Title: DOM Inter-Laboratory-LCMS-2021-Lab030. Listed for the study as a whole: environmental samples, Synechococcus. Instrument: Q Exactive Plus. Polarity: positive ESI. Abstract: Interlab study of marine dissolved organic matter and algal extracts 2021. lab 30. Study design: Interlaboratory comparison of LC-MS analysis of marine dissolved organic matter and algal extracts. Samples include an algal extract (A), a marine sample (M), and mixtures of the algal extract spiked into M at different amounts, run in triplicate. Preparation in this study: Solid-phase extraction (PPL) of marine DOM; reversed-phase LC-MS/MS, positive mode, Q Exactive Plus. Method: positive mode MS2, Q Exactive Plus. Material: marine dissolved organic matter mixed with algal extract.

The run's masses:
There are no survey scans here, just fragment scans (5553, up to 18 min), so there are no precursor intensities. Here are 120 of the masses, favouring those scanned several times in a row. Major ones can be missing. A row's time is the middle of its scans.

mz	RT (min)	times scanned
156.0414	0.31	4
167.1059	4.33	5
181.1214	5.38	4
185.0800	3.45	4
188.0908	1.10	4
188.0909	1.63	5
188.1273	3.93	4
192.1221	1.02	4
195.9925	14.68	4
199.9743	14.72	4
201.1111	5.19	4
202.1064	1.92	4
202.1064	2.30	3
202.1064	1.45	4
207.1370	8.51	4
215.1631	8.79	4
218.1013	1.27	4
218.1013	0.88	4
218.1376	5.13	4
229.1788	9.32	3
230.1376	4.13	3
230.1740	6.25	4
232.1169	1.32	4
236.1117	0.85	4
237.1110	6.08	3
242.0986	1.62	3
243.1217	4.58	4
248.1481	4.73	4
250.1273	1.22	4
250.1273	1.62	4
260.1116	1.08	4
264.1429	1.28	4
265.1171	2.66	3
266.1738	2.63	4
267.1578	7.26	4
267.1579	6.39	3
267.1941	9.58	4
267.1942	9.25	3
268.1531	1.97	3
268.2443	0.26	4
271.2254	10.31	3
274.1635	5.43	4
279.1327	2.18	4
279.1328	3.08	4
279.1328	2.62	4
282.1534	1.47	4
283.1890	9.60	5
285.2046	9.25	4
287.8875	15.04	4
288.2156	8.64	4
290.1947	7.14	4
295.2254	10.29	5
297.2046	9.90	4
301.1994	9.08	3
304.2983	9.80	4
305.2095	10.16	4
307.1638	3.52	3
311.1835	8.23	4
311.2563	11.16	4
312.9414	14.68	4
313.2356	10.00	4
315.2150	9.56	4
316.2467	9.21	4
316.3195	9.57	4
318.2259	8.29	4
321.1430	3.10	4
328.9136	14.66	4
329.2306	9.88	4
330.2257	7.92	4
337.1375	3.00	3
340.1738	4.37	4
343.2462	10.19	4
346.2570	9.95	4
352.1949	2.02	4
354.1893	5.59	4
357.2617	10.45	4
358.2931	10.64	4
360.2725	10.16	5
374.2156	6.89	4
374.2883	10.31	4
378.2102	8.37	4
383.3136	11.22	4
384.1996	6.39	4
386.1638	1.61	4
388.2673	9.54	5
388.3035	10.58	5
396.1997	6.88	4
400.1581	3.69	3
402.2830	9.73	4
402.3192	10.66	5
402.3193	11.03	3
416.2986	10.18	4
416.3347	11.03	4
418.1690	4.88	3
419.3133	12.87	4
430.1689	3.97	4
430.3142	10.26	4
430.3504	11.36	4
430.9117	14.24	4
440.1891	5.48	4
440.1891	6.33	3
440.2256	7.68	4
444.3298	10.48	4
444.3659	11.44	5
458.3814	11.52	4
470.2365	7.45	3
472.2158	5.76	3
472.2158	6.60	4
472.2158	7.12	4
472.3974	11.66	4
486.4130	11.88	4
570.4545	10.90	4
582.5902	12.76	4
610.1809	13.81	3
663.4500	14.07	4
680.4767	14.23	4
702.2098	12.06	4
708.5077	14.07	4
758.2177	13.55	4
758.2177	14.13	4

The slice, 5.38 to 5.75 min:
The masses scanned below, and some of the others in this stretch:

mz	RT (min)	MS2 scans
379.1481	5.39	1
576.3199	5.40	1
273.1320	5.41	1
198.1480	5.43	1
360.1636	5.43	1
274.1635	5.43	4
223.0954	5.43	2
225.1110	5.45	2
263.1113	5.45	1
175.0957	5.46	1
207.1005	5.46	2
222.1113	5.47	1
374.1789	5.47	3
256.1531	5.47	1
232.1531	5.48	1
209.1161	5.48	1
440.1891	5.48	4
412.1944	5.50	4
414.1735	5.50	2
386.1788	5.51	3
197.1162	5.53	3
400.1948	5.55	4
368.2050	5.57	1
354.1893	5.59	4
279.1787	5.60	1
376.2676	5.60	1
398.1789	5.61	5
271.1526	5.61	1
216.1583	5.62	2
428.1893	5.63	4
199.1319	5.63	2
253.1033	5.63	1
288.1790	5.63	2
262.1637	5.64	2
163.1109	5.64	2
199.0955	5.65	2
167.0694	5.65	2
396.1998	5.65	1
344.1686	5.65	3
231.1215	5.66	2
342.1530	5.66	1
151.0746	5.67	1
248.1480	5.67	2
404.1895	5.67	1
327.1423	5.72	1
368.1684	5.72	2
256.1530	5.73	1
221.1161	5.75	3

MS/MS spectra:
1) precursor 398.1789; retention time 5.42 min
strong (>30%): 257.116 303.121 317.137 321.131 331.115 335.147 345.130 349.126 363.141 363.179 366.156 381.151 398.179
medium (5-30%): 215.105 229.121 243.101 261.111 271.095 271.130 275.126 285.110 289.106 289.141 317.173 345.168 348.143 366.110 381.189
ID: The ion is C19H28NO8+. (p = 1.00).
Peak formulas, by exact mass: m/z 398.179 C19H28NO8+ (precursor); m/z 363.141 C19H23O7+; m/z 349.126 C18H21O7+; m/z 348.143 C18H22NO6+; m/z 335.147 C18H23O6+; m/z 331.115 C18H19O6+; m/z 321.131 C17H21O6+; m/z 317.137 C18H21O5+; m/z 303.121 C17H19O5+; m/z 289.141 C17H21O4+; m/z 289.106 C16H17O5+; m/z 285.110 C17H17O4+; m/z 275.126 C16H19O4+; m/z 271.095 C16H15O4+; m/z 261.111 C15H17O4+; m/z 257.116 C16H17O3+; m/z 229.121 C15H17O2+; m/z 215.105 C14H15O2+

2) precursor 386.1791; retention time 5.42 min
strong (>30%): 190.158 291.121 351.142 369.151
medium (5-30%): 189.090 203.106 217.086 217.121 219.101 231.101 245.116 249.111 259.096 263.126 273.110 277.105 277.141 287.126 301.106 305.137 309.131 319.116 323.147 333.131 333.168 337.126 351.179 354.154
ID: The ion is C18H28NO8+. (p = 1.00).
Peak formulas, by exact mass: m/z 351.142 C18H23O7+; m/z 337.126 C17H21O7+; m/z 333.131 C18H21O6+; m/z 323.147 C17H23O6+; m/z 319.116 C17H19O6+; m/z 309.131 C16H21O6+; m/z 305.137 C17H21O5+; m/z 301.106 C17H17O5+; m/z 291.121 C16H19O5+; m/z 287.126 C17H19O4+; m/z 277.105 C15H17O5+; m/z 273.110 C16H17O4+; m/z 263.126 C15H19O4+; m/z 259.096 C15H15O4+; m/z 249.111 C14H17O4+; m/z 245.116 C15H17O3+; m/z 219.101 C13H15O3+; m/z 217.121 C14H17O2+; m/z 203.106 C13H15O2+; m/z 190.158 C13H20N+; m/z 189.090 C12H13O2+

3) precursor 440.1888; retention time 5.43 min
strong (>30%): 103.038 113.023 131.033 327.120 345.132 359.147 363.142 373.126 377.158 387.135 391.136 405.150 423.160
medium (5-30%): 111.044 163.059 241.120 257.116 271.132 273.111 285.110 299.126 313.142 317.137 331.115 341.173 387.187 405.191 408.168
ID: The ion is C21H30NO9+. (p = 0.97).
Peak formulas, by exact mass: m/z 391.136 C20H23O8+; m/z 387.187 C18H29NO8+•; m/z 377.158 C20H25O7+; m/z 373.126 C20H21O7+; m/z 363.142 C19H23O7+; m/z 359.147 C20H23O6+; m/z 345.132 C19H21O6+; m/z 331.115 C18H19O6+; m/z 327.120 C19H19O5+; m/z 317.137 C18H21O5+; m/z 313.142 C19H21O4+; m/z 299.126 C18H19O4+; m/z 273.111 C16H17O4+; m/z 271.132 C17H19O3+; m/z 257.116 C16H17O3+; m/z 241.120 C16H17O2+; m/z 163.059 C6H11O5+; m/z 131.033 C5H7O4+; m/z 113.023 C5H5O3+; m/z 111.044 C6H7O2+; m/z 103.038 C4H7O3+

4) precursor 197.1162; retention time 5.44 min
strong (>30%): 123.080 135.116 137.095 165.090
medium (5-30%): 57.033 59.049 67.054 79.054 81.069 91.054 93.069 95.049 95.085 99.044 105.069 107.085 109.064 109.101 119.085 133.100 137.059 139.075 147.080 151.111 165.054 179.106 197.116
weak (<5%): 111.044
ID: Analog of Methyl jasmonate (CCC=CCC1C(=O)CCC1CC(=O)OC); mass difference -28.0313, -C2H4. Formula C11H16O3, [M+H]+. The formula is firmer than the structure.
Peak formulas, by exact mass: m/z 197.116 C11H17O3+ (precursor); m/z 179.106 C11H15O2+; m/z 165.090 C10H13O2+; m/z 151.111 C10H15O+; m/z 147.080 C10H11O+; m/z 137.095 C9H13O+; m/z 137.059 C8H9O2+; m/z 133.100 C10H13+; m/z 123.080 C8H11O+; m/z 119.085 C9H11+; m/z 109.101 C8H13+; m/z 109.064 C7H9O+; m/z 107.085 C8H11+; m/z 105.069 C8H9+; m/z 95.085 C7H11+; m/z 95.049 C6H7O+; m/z 93.069 C7H9+; m/z 91.054 C7H7+; m/z 81.069 C6H9+; m/z 79.054 C6H7+; m/z 67.054 C5H7+; m/z 57.033 C3H5O+

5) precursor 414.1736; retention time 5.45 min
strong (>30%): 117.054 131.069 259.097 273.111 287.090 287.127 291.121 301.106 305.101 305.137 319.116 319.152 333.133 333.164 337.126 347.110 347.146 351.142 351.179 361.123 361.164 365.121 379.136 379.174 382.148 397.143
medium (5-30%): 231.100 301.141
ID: The ion is C19H28NO9+. (p = 1.00).
Peak formulas, by exact mass: m/z 382.148 C18H24NO8+; m/z 379.136 C19H23O8+; m/z 365.121 C18H21O8+; m/z 351.142 C18H23O7+; m/z 347.110 C18H19O7+; m/z 337.126 C17H21O7+; m/z 319.152 C18H23O5+; m/z 319.116 C17H19O6+; m/z 305.137 C17H21O5+; m/z 305.101 C16H17O6+; m/z 301.141 C18H21O4+; m/z 301.106 C17H17O5+; m/z 291.121 C16H19O5+; m/z 287.127 C17H19O4+; m/z 287.090 C16H15O5+; m/z 273.111 C16H17O4+; m/z 231.100 C14H15O3+; m/z 131.069 C6H11O3+; m/z 117.054 C5H9O3+

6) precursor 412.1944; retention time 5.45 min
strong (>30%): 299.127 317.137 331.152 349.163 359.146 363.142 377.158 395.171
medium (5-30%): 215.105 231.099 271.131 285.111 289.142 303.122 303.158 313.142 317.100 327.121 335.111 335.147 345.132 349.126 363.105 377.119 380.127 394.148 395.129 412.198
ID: Ion C20H30NO8+, likely [M+NH4]+ of C20H26O8; structure open. (p = 0.97).
Peak formulas, by exact mass: m/z 412.198 C20H30NO8+ (precursor); m/z 377.158 C20H25O7+; m/z 363.142 C19H23O7+; m/z 359.146 C20H23O6+; m/z 349.163 C19H25O6+; m/z 349.126 C18H21O7+; m/z 345.132 C19H21O6+; m/z 335.147 C18H23O6+; m/z 335.111 C17H19O7+; m/z 331.152 C19H23O5+; m/z 327.121 C19H19O5+; m/z 317.137 C18H21O5+; m/z 317.100 C17H17O6+; m/z 313.142 C19H21O4+; m/z 303.158 C18H23O4+; m/z 303.122 C17H19O5+; m/z 299.127 C18H19O4+; m/z 289.142 C17H21O4+; m/z 285.111 C17H17O4+; m/z 271.131 C17H19O3+; m/z 231.099 C14H15O3+; m/z 215.105 C14H15O2+

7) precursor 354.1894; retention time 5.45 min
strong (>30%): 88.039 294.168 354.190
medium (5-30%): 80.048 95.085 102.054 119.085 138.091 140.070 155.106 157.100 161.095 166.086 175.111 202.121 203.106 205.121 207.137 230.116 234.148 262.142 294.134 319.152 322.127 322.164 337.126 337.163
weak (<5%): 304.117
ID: Ion C18H28NO6+, likely [M+H]+ of C18H27NO6; structure open. (p = 0.94).
Structure candidates for C18H27NO6 [M+H]+, most likely first: COC(=O)CC1C(C(C)=CC=CC(C)C(=O)OC)CNC1C(=O)OC (in silico), p=14%; none of these, p=86%
Peak formulas, by exact mass: m/z 354.190 C18H28NO6+ (precursor); m/z 337.163 C18H25O6+; m/z 322.164 C17H24NO5+; m/z 319.152 C18H23O5+; m/z 294.168 C16H24NO4+; m/z 262.142 C15H20NO3+; m/z 234.148 C14H20NO2+; m/z 207.137 C13H19O2+; m/z 205.121 C13H17O2+; m/z 203.106 C13H15O2+; m/z 202.121 C13H16NO+; m/z 175.111 C12H15O+; m/z 166.086 C9H12NO2+; m/z 161.095 C11H13O+; m/z 157.100 C12H13+; m/z 155.106 C9H15O2+; m/z 140.070 C7H10NO2+; m/z 138.091 C8H12NO+; m/z 119.085 C9H11+; m/z 102.054 C4H8NO2+; m/z 95.085 C7H11+; m/z 88.039 C3H6NO2+; m/z 80.048 C5H6N+

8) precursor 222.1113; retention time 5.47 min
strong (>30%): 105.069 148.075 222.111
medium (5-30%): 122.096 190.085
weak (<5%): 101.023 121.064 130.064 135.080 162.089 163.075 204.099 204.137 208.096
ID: The ion is C12H16NO3+. (p = 1.00). Likely class: Fatty Acyls.
Peak formulas, by exact mass: m/z 222.111 C12H16NO3+ (precursor); m/z 208.096 C11H14NO3+; m/z 190.085 C11H12NO2+; m/z 148.075 C9H10NO+; m/z 122.096 C8H12N+; m/z 105.069 C8H9+

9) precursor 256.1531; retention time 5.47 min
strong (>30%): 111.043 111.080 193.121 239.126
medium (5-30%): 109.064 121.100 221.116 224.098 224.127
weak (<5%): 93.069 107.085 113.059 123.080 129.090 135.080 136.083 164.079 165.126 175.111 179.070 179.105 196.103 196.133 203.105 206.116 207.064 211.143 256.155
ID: The ion is C13H22NO4+. (p = 1.00).
Peak formulas, by exact mass: m/z 256.155 C13H22NO4+ (precursor); m/z 239.126 C13H19O4+; m/z 224.127 C12H18NO3+; m/z 221.116 C13H17O3+; m/z 193.121 C12H17O2+; m/z 121.100 C9H13+; m/z 113.059 C6H9O2+; m/z 111.080 C7H11O+; m/z 111.043 C6H7O2+; m/z 109.064 C7H9O+

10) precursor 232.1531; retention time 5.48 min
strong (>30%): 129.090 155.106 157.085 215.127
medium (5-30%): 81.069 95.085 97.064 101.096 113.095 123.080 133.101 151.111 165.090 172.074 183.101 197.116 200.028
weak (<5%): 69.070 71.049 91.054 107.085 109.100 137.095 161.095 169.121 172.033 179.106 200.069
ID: The ion is C11H22NO4+. (p = 1.00).
Peak formulas, by exact mass: m/z 215.127 C11H19O4+; m/z 197.116 C11H17O3+; m/z 183.101 C10H15O3+; m/z 165.090 C10H13O2+; m/z 157.085 C8H13O3+; m/z 155.106 C9H15O2+; m/z 151.111 C10H15O+; m/z 133.101 C10H13+; m/z 129.090 C7H13O2+; m/z 123.080 C8H11O+; m/z 113.095 C7H13O+; m/z 109.100 C8H13+; m/z 101.096 C6H13O+; m/z 97.064 C6H9O+; m/z 95.085 C7H11+; m/z 81.069 C6H9+; m/z 69.070 C5H9+

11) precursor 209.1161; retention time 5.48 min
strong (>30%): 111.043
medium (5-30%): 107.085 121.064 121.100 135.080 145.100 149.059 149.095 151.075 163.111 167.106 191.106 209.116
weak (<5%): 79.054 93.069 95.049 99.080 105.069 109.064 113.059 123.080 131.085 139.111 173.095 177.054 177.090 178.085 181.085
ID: The ion is C12H17O3+. (p = 1.00).
Peak formulas, by exact mass: m/z 209.116 C12H17O3+ (precursor); m/z 191.106 C12H15O2+; m/z 167.106 C10H15O2+; m/z 163.111 C11H15O+; m/z 151.075 C9H11O2+; m/z 149.095 C10H13O+; m/z 149.059 C9H9O2+; m/z 145.100 C11H13+; m/z 135.080 C9H11O+; m/z 121.100 C9H13+; m/z 121.064 C8H9O+; m/z 111.043 C6H7O2+; m/z 109.064 C7H9O+; m/z 107.085 C8H11+; m/z 93.069 C7H9+

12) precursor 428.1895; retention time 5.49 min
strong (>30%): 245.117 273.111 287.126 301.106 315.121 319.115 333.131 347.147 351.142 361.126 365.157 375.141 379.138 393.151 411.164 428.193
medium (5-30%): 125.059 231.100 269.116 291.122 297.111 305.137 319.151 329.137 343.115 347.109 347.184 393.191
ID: Ion C20H30NO9+, likely [M+NH4]+ of C20H26O9; structure open. (p = 0.95).
Peak formulas, by exact mass: m/z 428.193 C20H30NO9+ (precursor); m/z 393.151 C20H25O8+; m/z 379.138 C19H23O8+; m/z 375.141 C20H23O7+; m/z 365.157 C19H25O7+; m/z 361.126 C19H21O7+; m/z 351.142 C18H23O7+; m/z 347.147 C19H23O6+; m/z 343.115 C19H19O6+; m/z 333.131 C18H21O6+; m/z 329.137 C19H21O5+; m/z 319.115 C17H19O6+; m/z 315.121 C18H19O5+; m/z 305.137 C17H21O5+; m/z 301.106 C17H17O5+; m/z 297.111 C18H17O4+; m/z 291.122 C16H19O5+; m/z 287.126 C17H19O4+; m/z 269.116 C17H17O3+; m/z 245.117 C15H17O3+; m/z 231.100 C14H15O3+; m/z 125.059 C7H9O2+

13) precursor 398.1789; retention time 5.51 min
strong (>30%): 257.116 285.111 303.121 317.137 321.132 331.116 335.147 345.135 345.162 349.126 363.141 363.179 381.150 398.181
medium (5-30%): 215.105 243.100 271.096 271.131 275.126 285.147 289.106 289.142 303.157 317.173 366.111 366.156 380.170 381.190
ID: Ion C19H28NO8+, likely [M+NH4]+ of C19H24O8; structure open. (p = 0.96).
Peak formulas, by exact mass: m/z 398.181 C19H28NO8+ (precursor); m/z 363.141 C19H23O7+; m/z 349.126 C18H21O7+; m/z 335.147 C18H23O6+; m/z 331.116 C18H19O6+; m/z 321.132 C17H21O6+; m/z 317.137 C18H21O5+; m/z 303.157 C18H23O4+; m/z 303.121 C17H19O5+; m/z 289.142 C17H21O4+; m/z 289.106 C16H17O5+; m/z 285.147 C18H21O3+; m/z 285.111 C17H17O4+; m/z 275.126 C16H19O4+; m/z 271.131 C17H19O3+; m/z 271.096 C16H15O4+; m/z 257.116 C16H17O3+; m/z 215.105 C14H15O2+

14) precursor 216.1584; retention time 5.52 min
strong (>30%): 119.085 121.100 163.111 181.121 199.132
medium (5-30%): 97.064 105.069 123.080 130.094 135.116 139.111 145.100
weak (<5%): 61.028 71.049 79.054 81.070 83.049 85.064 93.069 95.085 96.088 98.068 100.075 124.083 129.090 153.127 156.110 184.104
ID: Ion C11H22NO3+, likely [M+NH4]+ of C11H18O3; structure open. (p = 0.99).
Structure candidates for C11H18O3 [M+NH4]+, most likely first: 5-(6-oxoheptyl)oxolan-2-one, CC(=O)CCCCCC1CCC(=O)O1, p=30%; undecane-2,5,10-trione, CC(=O)CCCCC(=O)CCC(C)=O, p=12%; CC(=O)CCCCC1OC(=O)CC1C (in silico), p=4%; none of these, p=54%
Peak formulas, by exact mass: m/z 199.132 C11H19O3+; m/z 181.121 C11H17O2+; m/z 163.111 C11H15O+; m/z 145.100 C11H13+; m/z 139.111 C9H15O+; m/z 135.116 C10H15+; m/z 129.090 C7H13O2+; m/z 123.080 C8H11O+; m/z 121.100 C9H13+; m/z 119.085 C9H11+; m/z 105.069 C8H9+; m/z 97.064 C6H9O+

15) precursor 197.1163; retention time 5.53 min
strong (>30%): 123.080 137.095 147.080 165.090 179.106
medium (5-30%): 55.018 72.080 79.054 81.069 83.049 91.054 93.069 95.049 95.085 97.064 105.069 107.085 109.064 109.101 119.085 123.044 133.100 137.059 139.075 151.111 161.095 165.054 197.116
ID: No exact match. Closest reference: Methyl jasmonate, CCC=CCC1C(=O)CCC1CC(=O)OC ([M+H]+ 225.1485), shifted by -28.0313 (-C2H4). Formula C11H16O3, [M+H]+. The scaffold is a hypothesis.
Peak formulas, by exact mass: m/z 197.116 C11H17O3+ (precursor); m/z 179.106 C11H15O2+; m/z 165.090 C10H13O2+; m/z 161.095 C11H13O+; m/z 151.111 C10H15O+; m/z 147.080 C10H11O+; m/z 137.095 C9H13O+; m/z 137.059 C8H9O2+; m/z 133.100 C10H13+; m/z 123.080 C8H11O+; m/z 123.044 C7H7O2+; m/z 119.085 C9H11+; m/z 109.101 C8H13+; m/z 109.064 C7H9O+; m/z 107.085 C8H11+; m/z 105.069 C8H9+; m/z 97.064 C6H9O+; m/z 95.085 C7H11+; m/z 95.049 C6H7O+; m/z 93.069 C7H9+; m/z 91.054 C7H7+; m/z 83.049 C5H7O+; m/z 81.069 C6H9+; m/z 79.054 C6H7+; m/z 55.018 C3H3O+

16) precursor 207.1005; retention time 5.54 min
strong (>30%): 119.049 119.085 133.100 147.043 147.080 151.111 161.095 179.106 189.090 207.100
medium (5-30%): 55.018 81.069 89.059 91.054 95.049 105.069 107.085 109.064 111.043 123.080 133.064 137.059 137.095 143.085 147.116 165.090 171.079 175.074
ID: The ion is C12H15O3+. (p = 1.00).
Peak formulas, by exact mass: m/z 207.100 C12H15O3+ (precursor); m/z 189.090 C12H13O2+; m/z 179.106 C11H15O2+; m/z 175.074 C11H11O2+; m/z 171.079 C12H11O+; m/z 165.090 C10H13O2+; m/z 161.095 C11H13O+; m/z 151.111 C10H15O+; m/z 147.080 C10H11O+; m/z 147.043 C9H7O2+; m/z 143.085 C11H11+; m/z 137.095 C9H13O+; m/z 137.059 C8H9O2+; m/z 133.100 C10H13+; m/z 133.064 C9H9O+; m/z 123.080 C8H11O+; m/z 119.085 C9H11+; m/z 119.049 C8H7O+; m/z 111.043 C6H7O2+; m/z 109.064 C7H9O+; m/z 107.085 C8H11+; m/z 105.069 C8H9+; m/z 95.049 C6H7O+; m/z 91.054 C7H7+; m/z 81.069 C6H9+; m/z 55.018 C3H3O+

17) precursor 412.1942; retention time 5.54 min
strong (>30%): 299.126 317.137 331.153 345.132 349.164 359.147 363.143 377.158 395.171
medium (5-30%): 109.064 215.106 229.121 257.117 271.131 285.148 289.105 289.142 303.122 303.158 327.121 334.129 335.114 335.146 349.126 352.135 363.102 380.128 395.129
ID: Ion C20H30NO8+, likely [M+NH4]+ of C20H26O8; structure open. (p = 0.97).
Peak formulas, by exact mass: m/z 377.158 C20H25O7+; m/z 359.147 C20H23O6+; m/z 349.164 C19H25O6+; m/z 349.126 C18H21O7+; m/z 345.132 C19H21O6+; m/z 335.146 C18H23O6+; m/z 331.153 C19H23O5+; m/z 327.121 C19H19O5+; m/z 317.137 C18H21O5+; m/z 303.158 C18H23O4+; m/z 303.122 C17H19O5+; m/z 299.126 C18H19O4+; m/z 289.142 C17H21O4+; m/z 285.148 C18H21O3+; m/z 271.131 C17H19O3+; m/z 229.121 C15H17O2+; m/z 215.106 C14H15O2+; m/z 109.064 C7H9O+

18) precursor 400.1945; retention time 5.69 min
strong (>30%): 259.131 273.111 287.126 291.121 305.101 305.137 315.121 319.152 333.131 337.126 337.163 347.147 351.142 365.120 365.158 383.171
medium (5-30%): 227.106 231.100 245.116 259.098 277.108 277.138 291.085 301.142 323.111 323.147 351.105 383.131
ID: Ion C19H30NO8+, likely [M+NH4]+ of C19H26O8; structure open. (p = 0.98).
Peak formulas, by exact mass: m/z 365.158 C19H25O7+; m/z 351.142 C18H23O7+; m/z 347.147 C19H23O6+; m/z 337.163 C18H25O6+; m/z 337.126 C17H21O7+; m/z 333.131 C18H21O6+; m/z 323.147 C17H23O6+; m/z 323.111 C16H19O7+; m/z 319.152 C18H23O5+; m/z 315.121 C18H19O5+; m/z 305.137 C17H21O5+; m/z 305.101 C16H17O6+; m/z 301.142 C18H21O4+; m/z 291.121 C16H19O5+; m/z 287.126 C17H19O4+; m/z 273.111 C16H17O4+; m/z 259.131 C16H19O3+

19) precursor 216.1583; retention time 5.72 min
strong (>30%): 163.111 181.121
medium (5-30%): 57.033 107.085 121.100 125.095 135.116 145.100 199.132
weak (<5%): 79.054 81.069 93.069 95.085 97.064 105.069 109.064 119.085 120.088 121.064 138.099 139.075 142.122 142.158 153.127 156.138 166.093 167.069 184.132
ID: Ion C11H22NO3+, likely [M+NH4]+ of C11H18O3; structure open. (p = 0.95).
Structure candidates for C11H18O3 [M+NH4]+, most likely first: 5-(6-oxoheptyl)oxolan-2-one, CC(=O)CCCCCC1CCC(=O)O1, p=30%; undecane-2,5,10-trione, CC(=O)CCCCC(=O)CCC(C)=O, p=12%; CC(=O)CCCCC1OC(=O)CC1C (in silico), p=4%; none of these, p=54%
Peak formulas, by exact mass: m/z 199.132 C11H19O3+; m/z 181.121 C11H17O2+; m/z 163.111 C11H15O+; m/z 145.100 C11H13+; m/z 135.116 C10H15+; m/z 125.095 C8H13O+; m/z 121.100 C9H13+; m/z 107.085 C8H11+; m/z 57.033 C3H5O+

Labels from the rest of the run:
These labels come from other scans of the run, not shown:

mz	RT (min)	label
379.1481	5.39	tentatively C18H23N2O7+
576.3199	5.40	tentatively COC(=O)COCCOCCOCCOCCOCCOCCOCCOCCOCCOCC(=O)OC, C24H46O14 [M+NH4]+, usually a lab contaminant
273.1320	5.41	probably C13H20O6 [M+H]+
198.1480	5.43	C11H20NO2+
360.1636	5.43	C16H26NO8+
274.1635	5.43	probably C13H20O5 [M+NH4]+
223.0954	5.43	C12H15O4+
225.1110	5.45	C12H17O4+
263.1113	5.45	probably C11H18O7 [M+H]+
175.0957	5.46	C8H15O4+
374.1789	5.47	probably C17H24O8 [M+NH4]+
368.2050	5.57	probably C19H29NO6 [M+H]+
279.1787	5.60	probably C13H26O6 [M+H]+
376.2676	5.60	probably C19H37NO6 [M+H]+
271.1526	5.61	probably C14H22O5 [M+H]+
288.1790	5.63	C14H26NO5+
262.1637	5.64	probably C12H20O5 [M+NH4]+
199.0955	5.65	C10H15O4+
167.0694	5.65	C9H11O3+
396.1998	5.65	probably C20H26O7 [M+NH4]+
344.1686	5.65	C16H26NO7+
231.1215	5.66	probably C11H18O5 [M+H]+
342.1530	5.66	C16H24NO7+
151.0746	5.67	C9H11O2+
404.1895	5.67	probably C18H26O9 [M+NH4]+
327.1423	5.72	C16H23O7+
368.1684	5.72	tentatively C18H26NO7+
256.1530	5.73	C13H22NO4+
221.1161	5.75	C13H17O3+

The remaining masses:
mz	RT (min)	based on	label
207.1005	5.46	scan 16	C12H15O3+
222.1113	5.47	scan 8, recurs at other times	C12H16NO3+ (perhaps background, or a peak's tail)
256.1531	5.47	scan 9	C13H22NO4+
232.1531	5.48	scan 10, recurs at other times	C11H22NO4+ (perhaps background, or a peak's tail)
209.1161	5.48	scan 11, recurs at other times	C12H17O3+ (perhaps background, or a peak's tail)
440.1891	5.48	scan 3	C21H30NO9+
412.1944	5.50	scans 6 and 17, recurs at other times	probably C20H26O8 [M+NH4]+ (perhaps background, or a peak's tail)
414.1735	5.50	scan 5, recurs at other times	C19H28NO9+ (perhaps background, or a peak's tail)
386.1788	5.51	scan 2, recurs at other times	C18H28NO8+ (perhaps background, or a peak's tail)
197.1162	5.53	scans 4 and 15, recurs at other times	probably C11H16O3 [M+H]+ (perhaps background, or a peak's tail)
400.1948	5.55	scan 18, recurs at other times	probably C19H26O8 [M+NH4]+ (perhaps background, or a peak's tail)
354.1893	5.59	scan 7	probably C18H27NO6 [M+H]+
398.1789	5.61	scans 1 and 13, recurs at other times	probably C19H24O8 [M+NH4]+ (perhaps background, or a peak's tail)
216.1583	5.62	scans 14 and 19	probably C11H18O3 [M+NH4]+
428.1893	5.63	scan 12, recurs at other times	probably C20H26O9 [M+NH4]+ (perhaps background, or a peak's tail)
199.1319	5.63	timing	probably [M+H]+ of the molecule that gives 216.1583 (C11H18O3)
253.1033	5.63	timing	probably [M+Na]+ of the molecule that gives 231.1215 (C11H18O5)
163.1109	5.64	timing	probably [M+H-2H2O]+ of the molecule that gives 216.1583 (C11H18O3)
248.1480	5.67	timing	probably [M+NH4]+ of the molecule that gives 231.1215 (C11H18O5)

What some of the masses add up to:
- At 5.62 min, 3 masses probably come from one molecule, C11H18O3: 216.1583 [M+NH4]+, 199.1319 [M+H]+ and 163.1109 [M+H-2H2O]+.
- At 5.66 min, 3 masses probably come from one molecule, C11H18O5: 231.1215 [M+H]+, 253.1033 [M+Na]+ and 248.1480 [M+NH4]+.